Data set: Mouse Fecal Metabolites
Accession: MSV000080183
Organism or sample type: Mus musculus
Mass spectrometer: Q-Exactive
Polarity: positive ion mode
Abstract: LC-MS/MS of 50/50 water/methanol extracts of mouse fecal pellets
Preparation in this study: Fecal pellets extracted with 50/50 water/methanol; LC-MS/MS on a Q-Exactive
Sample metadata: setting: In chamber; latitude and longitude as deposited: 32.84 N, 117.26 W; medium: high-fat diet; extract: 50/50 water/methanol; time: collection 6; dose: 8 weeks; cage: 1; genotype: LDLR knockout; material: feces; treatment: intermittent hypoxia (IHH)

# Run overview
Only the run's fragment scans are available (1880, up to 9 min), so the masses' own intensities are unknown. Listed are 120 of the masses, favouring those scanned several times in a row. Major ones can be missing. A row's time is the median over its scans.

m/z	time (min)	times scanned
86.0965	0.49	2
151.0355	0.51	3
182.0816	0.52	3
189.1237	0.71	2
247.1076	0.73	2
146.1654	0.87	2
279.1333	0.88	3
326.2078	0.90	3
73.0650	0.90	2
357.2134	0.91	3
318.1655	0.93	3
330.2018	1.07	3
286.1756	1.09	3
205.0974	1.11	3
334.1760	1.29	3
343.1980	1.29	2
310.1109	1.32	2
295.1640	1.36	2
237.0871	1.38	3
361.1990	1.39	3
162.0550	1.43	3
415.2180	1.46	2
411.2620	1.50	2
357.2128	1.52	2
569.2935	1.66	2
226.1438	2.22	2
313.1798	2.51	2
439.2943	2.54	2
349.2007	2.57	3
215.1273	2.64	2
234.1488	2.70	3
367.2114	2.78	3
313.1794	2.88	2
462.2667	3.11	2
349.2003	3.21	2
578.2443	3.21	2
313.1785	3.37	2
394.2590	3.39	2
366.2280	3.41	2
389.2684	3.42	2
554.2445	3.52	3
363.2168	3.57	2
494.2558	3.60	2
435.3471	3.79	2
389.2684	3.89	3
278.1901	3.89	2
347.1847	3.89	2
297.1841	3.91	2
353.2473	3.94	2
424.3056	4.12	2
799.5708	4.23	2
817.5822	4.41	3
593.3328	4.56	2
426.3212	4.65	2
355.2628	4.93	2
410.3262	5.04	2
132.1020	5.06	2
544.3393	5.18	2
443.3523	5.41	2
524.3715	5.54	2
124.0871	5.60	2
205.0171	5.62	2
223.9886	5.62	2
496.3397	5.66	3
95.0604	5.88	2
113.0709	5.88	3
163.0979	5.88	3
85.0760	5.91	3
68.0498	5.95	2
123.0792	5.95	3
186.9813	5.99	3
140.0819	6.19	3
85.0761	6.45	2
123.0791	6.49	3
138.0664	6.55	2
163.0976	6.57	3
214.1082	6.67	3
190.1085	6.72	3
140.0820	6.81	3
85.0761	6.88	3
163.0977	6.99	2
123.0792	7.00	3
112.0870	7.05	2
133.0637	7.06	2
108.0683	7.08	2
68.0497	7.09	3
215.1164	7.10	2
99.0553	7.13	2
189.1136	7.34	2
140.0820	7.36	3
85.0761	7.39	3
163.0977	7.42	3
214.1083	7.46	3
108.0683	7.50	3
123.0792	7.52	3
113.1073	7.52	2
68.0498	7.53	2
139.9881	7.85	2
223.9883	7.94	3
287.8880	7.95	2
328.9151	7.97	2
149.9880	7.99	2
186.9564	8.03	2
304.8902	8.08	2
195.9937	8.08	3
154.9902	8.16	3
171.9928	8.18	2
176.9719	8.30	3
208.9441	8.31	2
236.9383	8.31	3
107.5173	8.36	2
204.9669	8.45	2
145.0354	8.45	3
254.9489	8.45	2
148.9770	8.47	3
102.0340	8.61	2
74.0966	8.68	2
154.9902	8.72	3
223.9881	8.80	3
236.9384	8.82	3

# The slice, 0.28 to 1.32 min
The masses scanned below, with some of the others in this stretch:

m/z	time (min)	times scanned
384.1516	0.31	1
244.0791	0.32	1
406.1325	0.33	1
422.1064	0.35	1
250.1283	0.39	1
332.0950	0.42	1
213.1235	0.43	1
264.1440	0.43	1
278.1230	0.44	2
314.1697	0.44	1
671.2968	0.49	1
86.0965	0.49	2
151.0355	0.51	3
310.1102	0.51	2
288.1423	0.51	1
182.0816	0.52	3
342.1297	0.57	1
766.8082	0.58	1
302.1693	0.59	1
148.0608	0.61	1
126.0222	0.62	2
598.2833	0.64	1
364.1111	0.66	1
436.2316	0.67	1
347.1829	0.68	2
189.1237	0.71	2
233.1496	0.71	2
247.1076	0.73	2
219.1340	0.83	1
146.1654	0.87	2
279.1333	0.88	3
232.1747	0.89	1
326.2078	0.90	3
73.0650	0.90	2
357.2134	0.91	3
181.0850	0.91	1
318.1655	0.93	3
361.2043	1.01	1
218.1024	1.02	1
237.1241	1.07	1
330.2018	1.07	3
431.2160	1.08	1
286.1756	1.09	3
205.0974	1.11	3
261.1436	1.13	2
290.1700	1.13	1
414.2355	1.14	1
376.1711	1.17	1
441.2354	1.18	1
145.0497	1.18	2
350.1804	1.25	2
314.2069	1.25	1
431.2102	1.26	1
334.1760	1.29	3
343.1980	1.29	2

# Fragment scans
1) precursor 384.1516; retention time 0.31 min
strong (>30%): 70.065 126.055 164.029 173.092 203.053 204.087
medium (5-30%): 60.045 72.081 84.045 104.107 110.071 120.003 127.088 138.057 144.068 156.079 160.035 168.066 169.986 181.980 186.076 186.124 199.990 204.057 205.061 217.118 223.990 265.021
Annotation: Best ion formula, uncertain: C14H26NO11+.

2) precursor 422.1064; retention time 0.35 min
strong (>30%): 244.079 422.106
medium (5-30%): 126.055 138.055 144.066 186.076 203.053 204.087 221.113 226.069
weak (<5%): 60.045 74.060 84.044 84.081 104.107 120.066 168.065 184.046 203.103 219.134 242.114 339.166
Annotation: Best ion formula, uncertain: C14H25KNO11+. This ion alone may not settle the call. (p = 0.67).
Annotated peaks:
- 422.106 precursor
- 204.087 C8H14NO5+
- 186.076 C8H12NO4+
- 144.066 C6H10NO3+
- 138.055 C7H8NO2+
- 126.055 C6H8NO2+
- 84.044 C4H6NO+
- 74.060 C3H8NO+

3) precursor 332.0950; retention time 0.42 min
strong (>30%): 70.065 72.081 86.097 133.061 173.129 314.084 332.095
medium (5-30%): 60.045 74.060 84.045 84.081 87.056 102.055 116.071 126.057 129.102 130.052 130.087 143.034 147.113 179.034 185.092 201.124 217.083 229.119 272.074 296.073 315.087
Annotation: Best ion formula, uncertain: C11H19NNaO9+. (p = 0.66).
Structure candidates for C11H19NO9 [M+Na]+, most likely first:
- N-acetylneuraminate, CC(=O)NC1C(O)CC(O)(C(=O)O)OC1C(O)C(O)CO 11%
- Aceneuramic acid, CC(=O)NC(C(O)CC(=O)C(=O)O)C(O)C(O)C(O)CO 3%
- none of these 86%
Annotated peaks:
- 332.095 precursor
- 314.084 C11H17NNaO8+ (loss of H2O)
- 272.074 C9H15NNaO7+ (loss of C2H4O2)
- 179.034 C9H7O4+
- 143.034 C6H7O4+ (loss of C5H12NNaO5)
- 130.087 C6H12NO2+
- 116.071 C5H10NO2+
- 102.055 C4H8NO2+
- 86.097 C5H12N+
- 84.081 C5H10N+
- 84.045 C4H6NO+
- 74.060 C3H8NO+
- 72.081 C4H10N+
- 70.065 C4H8N+
- 60.045 C2H6NO+

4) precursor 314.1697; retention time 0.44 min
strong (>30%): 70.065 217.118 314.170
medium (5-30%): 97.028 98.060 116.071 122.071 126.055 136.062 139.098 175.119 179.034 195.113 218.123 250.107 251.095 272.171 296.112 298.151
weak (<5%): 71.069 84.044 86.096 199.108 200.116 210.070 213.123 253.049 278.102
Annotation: Tentatively Pro-Pro-Thr, CC(O)C(NC(=O)C1CCCN1C(=O)C1CCCN1)C(=O)O or a related isomer (C14H23N3O5, [M+H]+). (p = 0.61). Class: Polypeptides.
Annotated peaks:
- 314.170 precursor
- 250.107 C13H16NO4+
- 217.118 C9H17N2O4+ (loss of C5H7NO)
- 195.113 C10H15N2O2+ (loss of C4H9NO3)
- 136.062 C7H8N2O+•
- 126.055 C6H8NO2+ (loss of C8H16N2O3)
- 122.071 C6H8N3+ (loss of C8H16O5)
- 116.071 C5H10NO2+ (loss of C9H14N2O3)
- 98.060 C5H8NO+
- 97.028 C5H5O2+
- 86.096 C5H12N+
- 70.065 C4H8N+

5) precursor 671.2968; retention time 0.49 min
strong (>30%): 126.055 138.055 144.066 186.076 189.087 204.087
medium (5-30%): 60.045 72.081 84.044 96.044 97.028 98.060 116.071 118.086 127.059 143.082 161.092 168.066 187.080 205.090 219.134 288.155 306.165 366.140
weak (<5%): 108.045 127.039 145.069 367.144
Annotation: Best ion formula, uncertain: C26H47N4O16+. (p = 0.60).
Annotated peaks:
- 366.140 C14H24NO10+
- 306.165 C12H24N3O6+
- 288.155 C12H22N3O5+
- 219.134 C9H19N2O4+
- 204.087 C8H14NO5+
- 189.087 C7H13N2O4+
- 186.076 C8H12NO4+
- 168.066 C8H10NO3+
- 161.092 C6H13N2O3+
- 144.066 C6H10NO3+
- 143.082 C6H11N2O2+
- 138.055 C7H8NO2+
- 127.039 C6H7O3+
- 126.055 C6H8NO2+
- 118.086 C5H12NO2+
- 116.071 C5H10NO2+
- 108.045 C6H6NO+
- 98.060 C5H8NO+
- 97.028 C5H5O2+
- 96.044 C5H6NO+
- 84.044 C4H6NO+
- 72.081 C4H10N+
- 60.045 C2H6NO+

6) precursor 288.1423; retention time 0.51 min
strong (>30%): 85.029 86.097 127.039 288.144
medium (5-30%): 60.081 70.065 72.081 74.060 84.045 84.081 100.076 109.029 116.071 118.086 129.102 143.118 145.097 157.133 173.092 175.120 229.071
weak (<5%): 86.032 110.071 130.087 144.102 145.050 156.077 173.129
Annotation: The ion is C13H22NO6+. (p = 1.00). Class: Fatty Acyls.
Annotated peaks:
- 288.144 precursor
- 229.071 C10H13O6+ (loss of C3H9N)
- 145.050 C6H9O4+ (loss of C7H13NO2)
- 144.102 C7H14NO2+ (loss of C6H8O4)
- 130.087 C6H12NO2+ (loss of C7H10O4)
- 127.039 C6H7O3+ (loss of C7H15NO3)
- 118.086 C5H12NO2+ (loss of C8H10O4)
- 116.071 C5H10NO2+ (loss of C8H12O4)
- 109.029 C6H5O2+ (loss of C7H17NO4)
- 100.076 C5H10NO+ (loss of C8H12O5)
- 86.097 C5H12N+
- 85.029 C4H5O2+
- 84.081 C5H10N+
- 84.045 C4H6NO+
- 74.060 C3H8NO+
- 72.081 C4H10N+
- 70.065 C4H8N+
- 60.081 C3H10N+

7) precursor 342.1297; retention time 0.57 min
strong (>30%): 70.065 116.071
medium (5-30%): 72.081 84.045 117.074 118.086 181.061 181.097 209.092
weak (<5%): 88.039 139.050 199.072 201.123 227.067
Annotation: C14H20N3O7+; most likely C14H19N3O7 as [M+H]+. No structure assigned. (p = 0.88).
Structure candidates, most likely first:
- O=C(O)CC(NC(=O)C1CCC(=O)N1)C(=O)N1CCCC1C(=O)O as [M+H]+ (in silico) 21%
- Glu-Asp-Pro, NC(CCC(=O)O)C(=O)NC(CC(=O)O)C(=O)N1CCCC1C(=O)O as [M+H-H2O]+ 3%
- none of these 76%
Annotated peaks:
- 209.092 C10H13N2O3+ (loss of C4H7NO4)
- 181.097 C9H13N2O2+ (loss of C5H7NO5)
- 181.061 C8H9N2O3+ (loss of C6H11NO4)
- 118.086 C5H12NO2+
- 116.071 C5H10NO2+
- 88.039 C3H6NO2+
- 84.045 C4H6NO+
- 72.081 C4H10N+
- 70.065 C4H8N+

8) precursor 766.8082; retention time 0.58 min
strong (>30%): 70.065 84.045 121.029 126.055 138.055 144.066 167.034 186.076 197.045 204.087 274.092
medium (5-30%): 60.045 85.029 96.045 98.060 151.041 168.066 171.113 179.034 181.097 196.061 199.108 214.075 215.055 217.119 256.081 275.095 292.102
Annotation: Small ions: 144.066 C6H10NO3+, 85.029 C4H5O2+, 84.045 C4H6NO+, 70.065 C4H8N+, 60.045 C2H6NO+. Commonly read as 84.045 (glutamate or glutamine fragment), 70.065 (proline immonium), though other structures fit.

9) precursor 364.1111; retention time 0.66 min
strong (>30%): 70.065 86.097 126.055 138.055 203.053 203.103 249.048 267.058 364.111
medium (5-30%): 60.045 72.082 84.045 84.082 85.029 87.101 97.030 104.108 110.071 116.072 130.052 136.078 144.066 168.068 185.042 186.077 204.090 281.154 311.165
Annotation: Best ion formula, uncertain: C14H19N3NaO7+. (p = 0.66).
Annotated peaks:
- 364.111 precursor
- 267.058 C9H12N2NaO6+ (loss of C5H7NO)
- 249.048 C9H10N2NaO5+ (loss of C5H9NO2)
- 204.090 C11H12N2O2+•
- 203.103 C8H15N2O4+ (loss of C6H4NNaO3)
- 203.053 C6H12NaO6+ (loss of C8H7N3O)
- 186.077 C8H12NO4+ (loss of C6H7N2NaO3)
- 185.042 C6H10NaO5+ (loss of C8H9N3O2)
- 168.068 C11H8N2+•
- 144.066 C6H10NO3+
- 138.055 C7H8NO2+
- 126.055 C6H8NO2+
- 110.071 C5H8N3+
- 104.108 C5H14NO+
- 97.030 C5H5O2+
- 86.097 C5H12N+
- 85.029 C4H5O2+
- 84.082 C5H10N+
- 84.045 C4H6NO+
- 72.082 C4H10N+
- 70.065 C4H8N+
- 60.045 C2H6NO+

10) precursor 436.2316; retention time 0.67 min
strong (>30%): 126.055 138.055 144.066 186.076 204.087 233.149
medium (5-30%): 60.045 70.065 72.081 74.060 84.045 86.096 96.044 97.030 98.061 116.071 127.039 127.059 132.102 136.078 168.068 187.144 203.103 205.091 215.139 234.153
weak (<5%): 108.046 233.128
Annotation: C18H34N3O9+; most likely C18H33N3O9 as [M+H]+. No structure assigned. (p = 0.99). Class: Organooxygen compounds.
Structure candidates for C18H33N3O9 [M+H]+, most likely first:
- CC(=O)NC1C(OC(C)C(N)C(=O)NC(CC(C)C)C(=O)O)OC(CO)C(O)C1O (in silico) 10%
- CCC(C)C(NC(=O)C(N)C(C)OC1OC(CO)C(O)C(O)C1NC(C)=O)C(=O)O (in silico) 6%
- none of these 84%
Annotated peaks:
- 233.149 C10H21N2O4+
- 215.139 C10H19N2O3+
- 204.087 C8H14NO5+
- 203.103 C8H15N2O4+
- 187.144 C9H19N2O2+
- 186.076 C8H12NO4+
- 168.068 C11H8N2+•
- 144.066 C6H10NO3+
- 138.055 C7H8NO2+
- 132.102 C6H14NO2+
- 127.039 C6H7O3+
- 126.055 C6H8NO2+
- 116.071 C5H10NO2+
- 98.061 C5H8NO+
- 96.044 C5H6NO+
- 86.096 C5H12N+
- 84.045 C4H6NO+
- 74.060 C3H8NO+
- 72.081 C4H10N+
- 70.065 C4H8N+
- 60.045 C2H6NO+

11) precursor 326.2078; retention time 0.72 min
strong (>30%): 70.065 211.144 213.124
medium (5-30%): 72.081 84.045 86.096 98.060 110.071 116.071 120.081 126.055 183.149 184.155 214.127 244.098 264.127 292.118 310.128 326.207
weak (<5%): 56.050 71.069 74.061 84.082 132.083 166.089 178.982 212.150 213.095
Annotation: Tentatively Ile-Pro-Pro, CCC(C)C(N)C(=O)N1CCCC1C(=O)N1CCCC1C(=O)O or a related isomer (C16H27N3O4, [M+H]+). (p = 0.54). Class: Polypeptides.
Annotated peaks:
- 326.207 precursor
- 213.124 C10H17N2O3+ (loss of C6H11NO)
- 211.144 C11H19N2O2+ (loss of C5H9NO2)
- 183.149 C10H19N2O+ (loss of C6H9NO3)
- 126.055 C6H8NO2+
- 120.081 C8H10N+
- 116.071 C5H10NO2+
- 110.071 C5H8N3+
- 98.060 C5H8NO+
- 86.096 C5H12N+
- 84.082 C5H10N+
- 84.045 C4H6NO+
- 72.081 C4H10N+
- 70.065 C4H8N+
- 56.050 C3H6N+

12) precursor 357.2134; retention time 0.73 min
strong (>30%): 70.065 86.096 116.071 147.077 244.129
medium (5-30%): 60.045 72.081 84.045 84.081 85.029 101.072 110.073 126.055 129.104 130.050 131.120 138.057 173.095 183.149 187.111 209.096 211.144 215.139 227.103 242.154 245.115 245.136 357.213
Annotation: C16H29N4O5+; most likely C16H28N4O5 as [M+H]+. No structure assigned. (p = 0.95).
Structure candidates for C16H28N4O5 [M+H]+, most likely first:
- Leu-Pro-Gln, CC(C)CC(N)C(=O)N1CCCC1C(=O)NC(CCC(N)=O)C(=O)O 15%
- Ile-Pro-Gln, CCC(C)C(N)C(=O)N1CCCC1C(=O)NC(CCC(N)=O)C(=O)O 12%
- none of these 73%
Annotated peaks:
- 357.213 precursor
- 244.129 C10H18N3O4+ (loss of C6H11NO)
- 227.103 C10H15N2O4+ (loss of C6H14N2O)
- 215.139 C10H19N2O3+ (loss of C6H10N2O2)
- 211.144 C11H19N2O2+ (loss of C5H10N2O3)
- 183.149 C10H19N2O+ (loss of C6H10N2O4)
- 147.077 C5H11N2O3+
- 130.050 C5H8NO3+
- 126.055 C6H8NO2+
- 116.071 C5H10NO2+
- 101.072 C4H9N2O+
- 86.096 C5H12N+
- 85.029 C4H5O2+
- 84.081 C5H10N+
- 84.045 C4H6NO+
- 72.081 C4H10N+
- 70.065 C4H8N+
- 60.045 C2H6NO+

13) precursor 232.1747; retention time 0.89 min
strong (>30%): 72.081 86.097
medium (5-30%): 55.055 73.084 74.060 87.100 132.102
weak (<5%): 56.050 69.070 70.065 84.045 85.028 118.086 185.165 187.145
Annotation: C11H23N2O3+; most likely C11H22N2O3 as [M+H]+. No structure assigned. (p = 0.91) Class: Carboxylic acids and derivatives. What was isolated is the M+1 isotope of that ion.

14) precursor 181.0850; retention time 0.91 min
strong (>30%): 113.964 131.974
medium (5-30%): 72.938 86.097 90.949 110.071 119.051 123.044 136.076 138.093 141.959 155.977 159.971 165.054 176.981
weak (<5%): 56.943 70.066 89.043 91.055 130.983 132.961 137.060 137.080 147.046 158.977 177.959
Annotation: Reads as inorganic or metal-containing ion. (p = 0.80)

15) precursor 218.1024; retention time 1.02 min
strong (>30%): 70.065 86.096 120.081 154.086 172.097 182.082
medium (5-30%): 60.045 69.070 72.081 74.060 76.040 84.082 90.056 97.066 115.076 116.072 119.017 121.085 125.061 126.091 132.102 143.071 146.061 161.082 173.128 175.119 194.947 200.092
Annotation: C9H16NO5+; most likely C9H15NO5 as [M+H]+. No structure assigned. (p = 0.96). Class: Carboxylic acids and derivatives.
Annotated peaks:
- 200.092 C9H14NO4+ (loss of H2O)
- 182.082 C9H12NO3+ (loss of 2 H2O)
- 172.097 C8H14NO3+ (loss of CH2O2)
- 161.082 C7H13O4+ (loss of C2H3NO)
- 154.086 C8H12NO2+ (loss of CH2O2 + H2O)
- 146.061 C9H8NO+
- 143.071 C7H11O3+ (loss of C2H5NO2)
- 132.102 C6H14NO2+ (loss of C3H2O3)
- 126.091 C7H12NO+ (loss of C2H4O4)
- 120.081 C8H10N+
- 115.076 C6H11O2+ (loss of C3H5NO3)
- 97.066 C6H9O+ (loss of C3H7NO4)
- 90.056 C3H8NO2+ (loss of C6H8O3)
- 86.096 C5H12N+ (loss of C4H4O5)
- 84.082 C5H10N+ (loss of C4H6O5)
- 76.040 C2H6NO2+ (loss of C7H10O3)
- 74.060 C3H8NO+ (loss of C6H8O4)
- 72.081 C4H10N+ (loss of C5H6O5)
- 70.065 C4H8N+ (loss of C5H8O5)
- 69.070 C5H9+ (loss of C4H7NO5)
- 60.045 C2H6NO+ (loss of C7H10O4)

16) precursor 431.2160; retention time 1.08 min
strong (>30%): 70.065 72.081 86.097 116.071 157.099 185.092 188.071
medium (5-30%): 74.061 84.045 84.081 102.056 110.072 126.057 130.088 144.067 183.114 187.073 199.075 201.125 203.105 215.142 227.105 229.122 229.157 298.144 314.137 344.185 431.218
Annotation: Best ion formula, uncertain: C18H31N4O8+. This scan alone may not settle the call. (p = 0.60).
Annotated peaks:
- 431.218 precursor
- 298.144 C16H18N4O2+•
- 229.122 C15H17O2+
- 199.075 C13H11O2+
- 188.071 C11H10NO2+
- 185.092 C8H13N2O3+
- 116.071 C5H10NO2+
- 110.072 C5H8N3+
- 102.056 C4H8NO2+
- 86.097 C5H12N+
- 84.081 C5H10N+
- 84.045 C4H6NO+
- 74.061 C3H8NO+
- 72.081 C4H10N+
- 70.065 C4H8N+

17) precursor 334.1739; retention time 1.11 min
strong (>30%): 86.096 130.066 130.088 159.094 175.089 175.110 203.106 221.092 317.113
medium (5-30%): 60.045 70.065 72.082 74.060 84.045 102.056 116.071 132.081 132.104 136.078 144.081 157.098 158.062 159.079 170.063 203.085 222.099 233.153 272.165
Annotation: C17H24N3O4+; most likely C17H23N3O4 as [M+H]+. No structure assigned. (p = 0.90). Class: Carboxylic acids and derivatives.
Annotated peaks:
- 233.153 C15H21O2+ (loss of C2H3N3O2)
- 222.099 C11H14N2O3+•
- 221.092 C11H13N2O3+ (loss of C6H11NO)
- 203.106 C13H15O2+ (loss of C4H9N3O2)
- 203.085 C16H11+
- 175.110 C10H13N3+•
- 157.098 C7H13N2O2+ (loss of C10H11NO2)
- 144.081 C10H10N+ (loss of C7H14N2O4)
- 132.081 C9H10N+
- 130.066 C9H8N+
- 116.071 C5H10NO2+
- 102.056 C4H8NO2+
- 86.096 C5H12N+
- 84.045 C4H6NO+
- 74.060 C3H8NO+
- 72.082 C4H10N+
- 70.065 C4H8N+
- 60.045 C2H6NO+

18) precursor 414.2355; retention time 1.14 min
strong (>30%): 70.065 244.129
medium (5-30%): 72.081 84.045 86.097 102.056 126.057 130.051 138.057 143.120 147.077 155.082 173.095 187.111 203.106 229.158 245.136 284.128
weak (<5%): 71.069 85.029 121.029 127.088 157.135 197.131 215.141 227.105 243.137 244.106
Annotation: C18H32N5O6+; most likely C18H31N5O6 as [M+H]+. No structure assigned. (p = 0.92). Class: Polypeptides.
Structure candidates for C18H31N5O6 [M+H]+, most likely first:
- CC(C)CC(NC(=O)CN)C(=O)N1CCCC1C(=O)NC(CCC(N)=O)C(=O)O (in silico) 6%
- CCC(C)C(NC(=O)CN)C(=O)N1CCCC1C(=O)NC(CCC(N)=O)C(=O)O (in silico) 5%
- none of these 89%
Annotated peaks:
- 244.129 C10H18N3O4+ (loss of C8H14N2O2)
- 203.106 C13H15O2+
- 187.111 C13H15O+
- 155.082 C7H11N2O2+
- 147.077 C5H11N2O3+
- 127.088 C6H11N2O+
- 102.056 C4H8NO2+
- 86.097 C5H12N+
- 84.045 C4H6NO+
- 72.081 C4H10N+
- 70.065 C4H8N+

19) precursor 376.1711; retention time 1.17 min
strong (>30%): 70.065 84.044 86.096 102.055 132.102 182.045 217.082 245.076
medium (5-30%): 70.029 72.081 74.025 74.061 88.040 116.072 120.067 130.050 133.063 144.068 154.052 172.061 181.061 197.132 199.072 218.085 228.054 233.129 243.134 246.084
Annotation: C15H26N3O8+; most likely C15H25N3O8 as [M+H]+. No structure assigned. (p = 0.99).
Structure candidates for C15H25N3O8 [M+H]+, most likely first:
- Asp-Glu-Ile, CCC(C)C(NC(=O)C(CCC(=O)O)NC(=O)C(N)CC(=O)O)C(=O)O 9%
- Asp-Glu-Leu, CC(C)CC(NC(=O)C(CCC(=O)O)NC(=O)C(N)CC(=O)O)C(=O)O 8%
- none of these 83%
Annotated peaks:
- 245.076 C9H13N2O6+ (loss of C6H13NO2)
- 243.134 C11H19N2O4+ (loss of C4H7NO4)
- 233.129 C13H17N2O2+
- 217.082 C8H13N2O5+ (loss of C7H13NO3)
- 199.072 C8H11N2O4+ (loss of C7H15NO4)
- 182.045 C8H8NO4+ (loss of C7H18N2O4)
- 181.061 C8H9N2O3+ (loss of C7H17NO5)
- 172.061 C7H10NO4+
- 132.102 C6H14NO2+
- 130.050 C5H8NO3+
- 102.055 C4H8NO2+
- 88.040 C3H6NO2+
- 86.096 C5H12N+
- 84.044 C4H6NO+
- 74.061 C3H8NO+
- 74.025 C2H4NO2+
- 72.081 C4H10N+
- 70.065 C4H8N+
- 70.029 C3H4NO+

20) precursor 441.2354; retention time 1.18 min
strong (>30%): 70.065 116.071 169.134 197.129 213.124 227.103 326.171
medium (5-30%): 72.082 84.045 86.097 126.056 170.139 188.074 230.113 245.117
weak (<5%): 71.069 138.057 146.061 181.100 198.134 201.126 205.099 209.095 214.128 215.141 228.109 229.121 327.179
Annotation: C20H33N4O7+; most likely C20H32N4O7 as [M+H]+. No structure assigned. (p = 0.99).
Structure candidates for C20H32N4O7 [M+H]+, most likely first:
- CC(C)C(NC(=O)C1CCCN1)C(=O)NC(CCC(=O)O)C(=O)N1CCCC1C(=O)O (in silico) 11%
- none of these 89%
Annotated peaks:
- 326.171 C15H24N3O5+ (loss of C5H9NO2)
- 245.117 C15H17O3+ (loss of C5H16N4O4)
- 230.113 C9H16N3O4+
- 227.103 C10H15N2O4+
- 213.124 C10H17N2O3+
- 197.129 C10H17N2O2+
- 169.134 C9H17N2O+
- 126.056 C6H8NO2+
- 116.071 C5H10NO2+
- 86.097 C5H12N+
- 84.045 C4H6NO+
- 72.082 C4H10N+
- 70.065 C4H8N+

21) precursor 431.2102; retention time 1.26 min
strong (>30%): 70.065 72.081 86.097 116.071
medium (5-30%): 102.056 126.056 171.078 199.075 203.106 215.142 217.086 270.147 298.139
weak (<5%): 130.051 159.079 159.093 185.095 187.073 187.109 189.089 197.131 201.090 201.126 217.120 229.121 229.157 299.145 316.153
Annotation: C18H31N4O8+; most likely C18H30N4O8 as [M+H]+. No structure assigned. (p = 0.96).
Annotated peaks:
- 299.145 C10H23N2O8+ (loss of C8H8N2)
- 298.139 C13H20N3O5+ (loss of C5H11NO3)
- 217.086 C13H13O3+
- 215.142 C15H19O+
- 203.106 C13H15O2+
- 199.075 C13H11O2+
- 116.071 C5H10NO2+
- 102.056 C4H8NO2+
- 86.097 C5H12N+
- 72.081 C4H10N+
- 70.065 C4H8N+

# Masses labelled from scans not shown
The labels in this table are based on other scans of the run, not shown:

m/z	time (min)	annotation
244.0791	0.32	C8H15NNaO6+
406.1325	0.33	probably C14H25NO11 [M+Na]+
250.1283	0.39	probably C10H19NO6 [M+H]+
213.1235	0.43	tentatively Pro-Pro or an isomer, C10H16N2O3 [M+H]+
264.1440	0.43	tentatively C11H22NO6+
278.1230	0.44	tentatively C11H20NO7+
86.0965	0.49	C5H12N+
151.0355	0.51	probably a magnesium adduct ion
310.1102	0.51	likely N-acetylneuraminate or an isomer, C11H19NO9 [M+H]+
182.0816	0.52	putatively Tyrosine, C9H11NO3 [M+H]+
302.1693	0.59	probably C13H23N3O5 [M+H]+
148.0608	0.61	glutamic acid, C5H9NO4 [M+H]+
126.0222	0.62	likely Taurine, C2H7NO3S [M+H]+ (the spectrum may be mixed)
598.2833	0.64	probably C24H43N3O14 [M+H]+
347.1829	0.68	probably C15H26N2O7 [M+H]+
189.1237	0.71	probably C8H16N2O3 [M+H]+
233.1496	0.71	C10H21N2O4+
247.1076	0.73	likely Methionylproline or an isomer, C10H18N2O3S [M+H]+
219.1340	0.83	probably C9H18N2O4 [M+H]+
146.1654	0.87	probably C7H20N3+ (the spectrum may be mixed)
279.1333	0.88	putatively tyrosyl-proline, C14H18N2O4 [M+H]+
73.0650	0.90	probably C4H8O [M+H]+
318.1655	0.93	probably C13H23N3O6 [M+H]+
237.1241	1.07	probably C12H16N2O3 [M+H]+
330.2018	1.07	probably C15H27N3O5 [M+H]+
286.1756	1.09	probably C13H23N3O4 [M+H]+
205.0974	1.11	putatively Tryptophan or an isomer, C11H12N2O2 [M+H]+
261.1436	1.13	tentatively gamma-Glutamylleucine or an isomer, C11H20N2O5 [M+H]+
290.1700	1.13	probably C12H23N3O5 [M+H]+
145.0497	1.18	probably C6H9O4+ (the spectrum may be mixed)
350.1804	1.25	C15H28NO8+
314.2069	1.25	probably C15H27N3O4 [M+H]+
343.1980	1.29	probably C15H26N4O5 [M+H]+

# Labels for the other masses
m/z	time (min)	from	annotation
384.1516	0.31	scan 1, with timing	probably [M+H]+ of the molecule that gives 406.1325 (C14H25NO11)
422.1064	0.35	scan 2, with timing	probably [M+K]+ of the molecule that gives 406.1325 (C14H25NO11)
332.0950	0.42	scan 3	tentatively C11H19NNaO9+
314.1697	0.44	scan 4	tentatively Pro-Pro-Thr or an isomer, C14H23N3O5 [M+H]+
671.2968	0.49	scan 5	tentatively C26H47N4O16+
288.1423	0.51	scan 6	C13H22NO6+
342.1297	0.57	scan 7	probably C14H19N3O7 [M+H]+
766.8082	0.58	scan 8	unassigned
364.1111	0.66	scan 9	tentatively C14H19N3NaO7+
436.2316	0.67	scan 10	probably C18H33N3O9 [M+H]+
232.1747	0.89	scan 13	perhaps an isotope peak of C11H23N2O3+
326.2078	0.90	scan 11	tentatively Ile-Pro-Pro or an isomer, C16H27N3O4 [M+H]+
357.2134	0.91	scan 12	probably C16H28N4O5 [M+H]+
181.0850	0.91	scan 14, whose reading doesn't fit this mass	unassigned
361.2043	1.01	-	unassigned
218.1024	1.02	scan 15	probably C9H15NO5 [M+H]+
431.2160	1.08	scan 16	tentatively C18H31N4O8+
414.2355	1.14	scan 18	probably C18H31N5O6 [M+H]+
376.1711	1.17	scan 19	probably C15H25N3O8 [M+H]+
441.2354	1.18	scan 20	probably C20H32N4O7 [M+H]+
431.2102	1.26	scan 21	probably C18H30N4O8 [M+H]+
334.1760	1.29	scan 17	probably C17H23N3O4 [M+H]+

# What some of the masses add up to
- At 0.33 min, 3 masses probably come from one molecule, C14H25NO11: 406.1325 [M+Na]+, 384.1516 [M+H]+ and 422.1064 [M+K]+.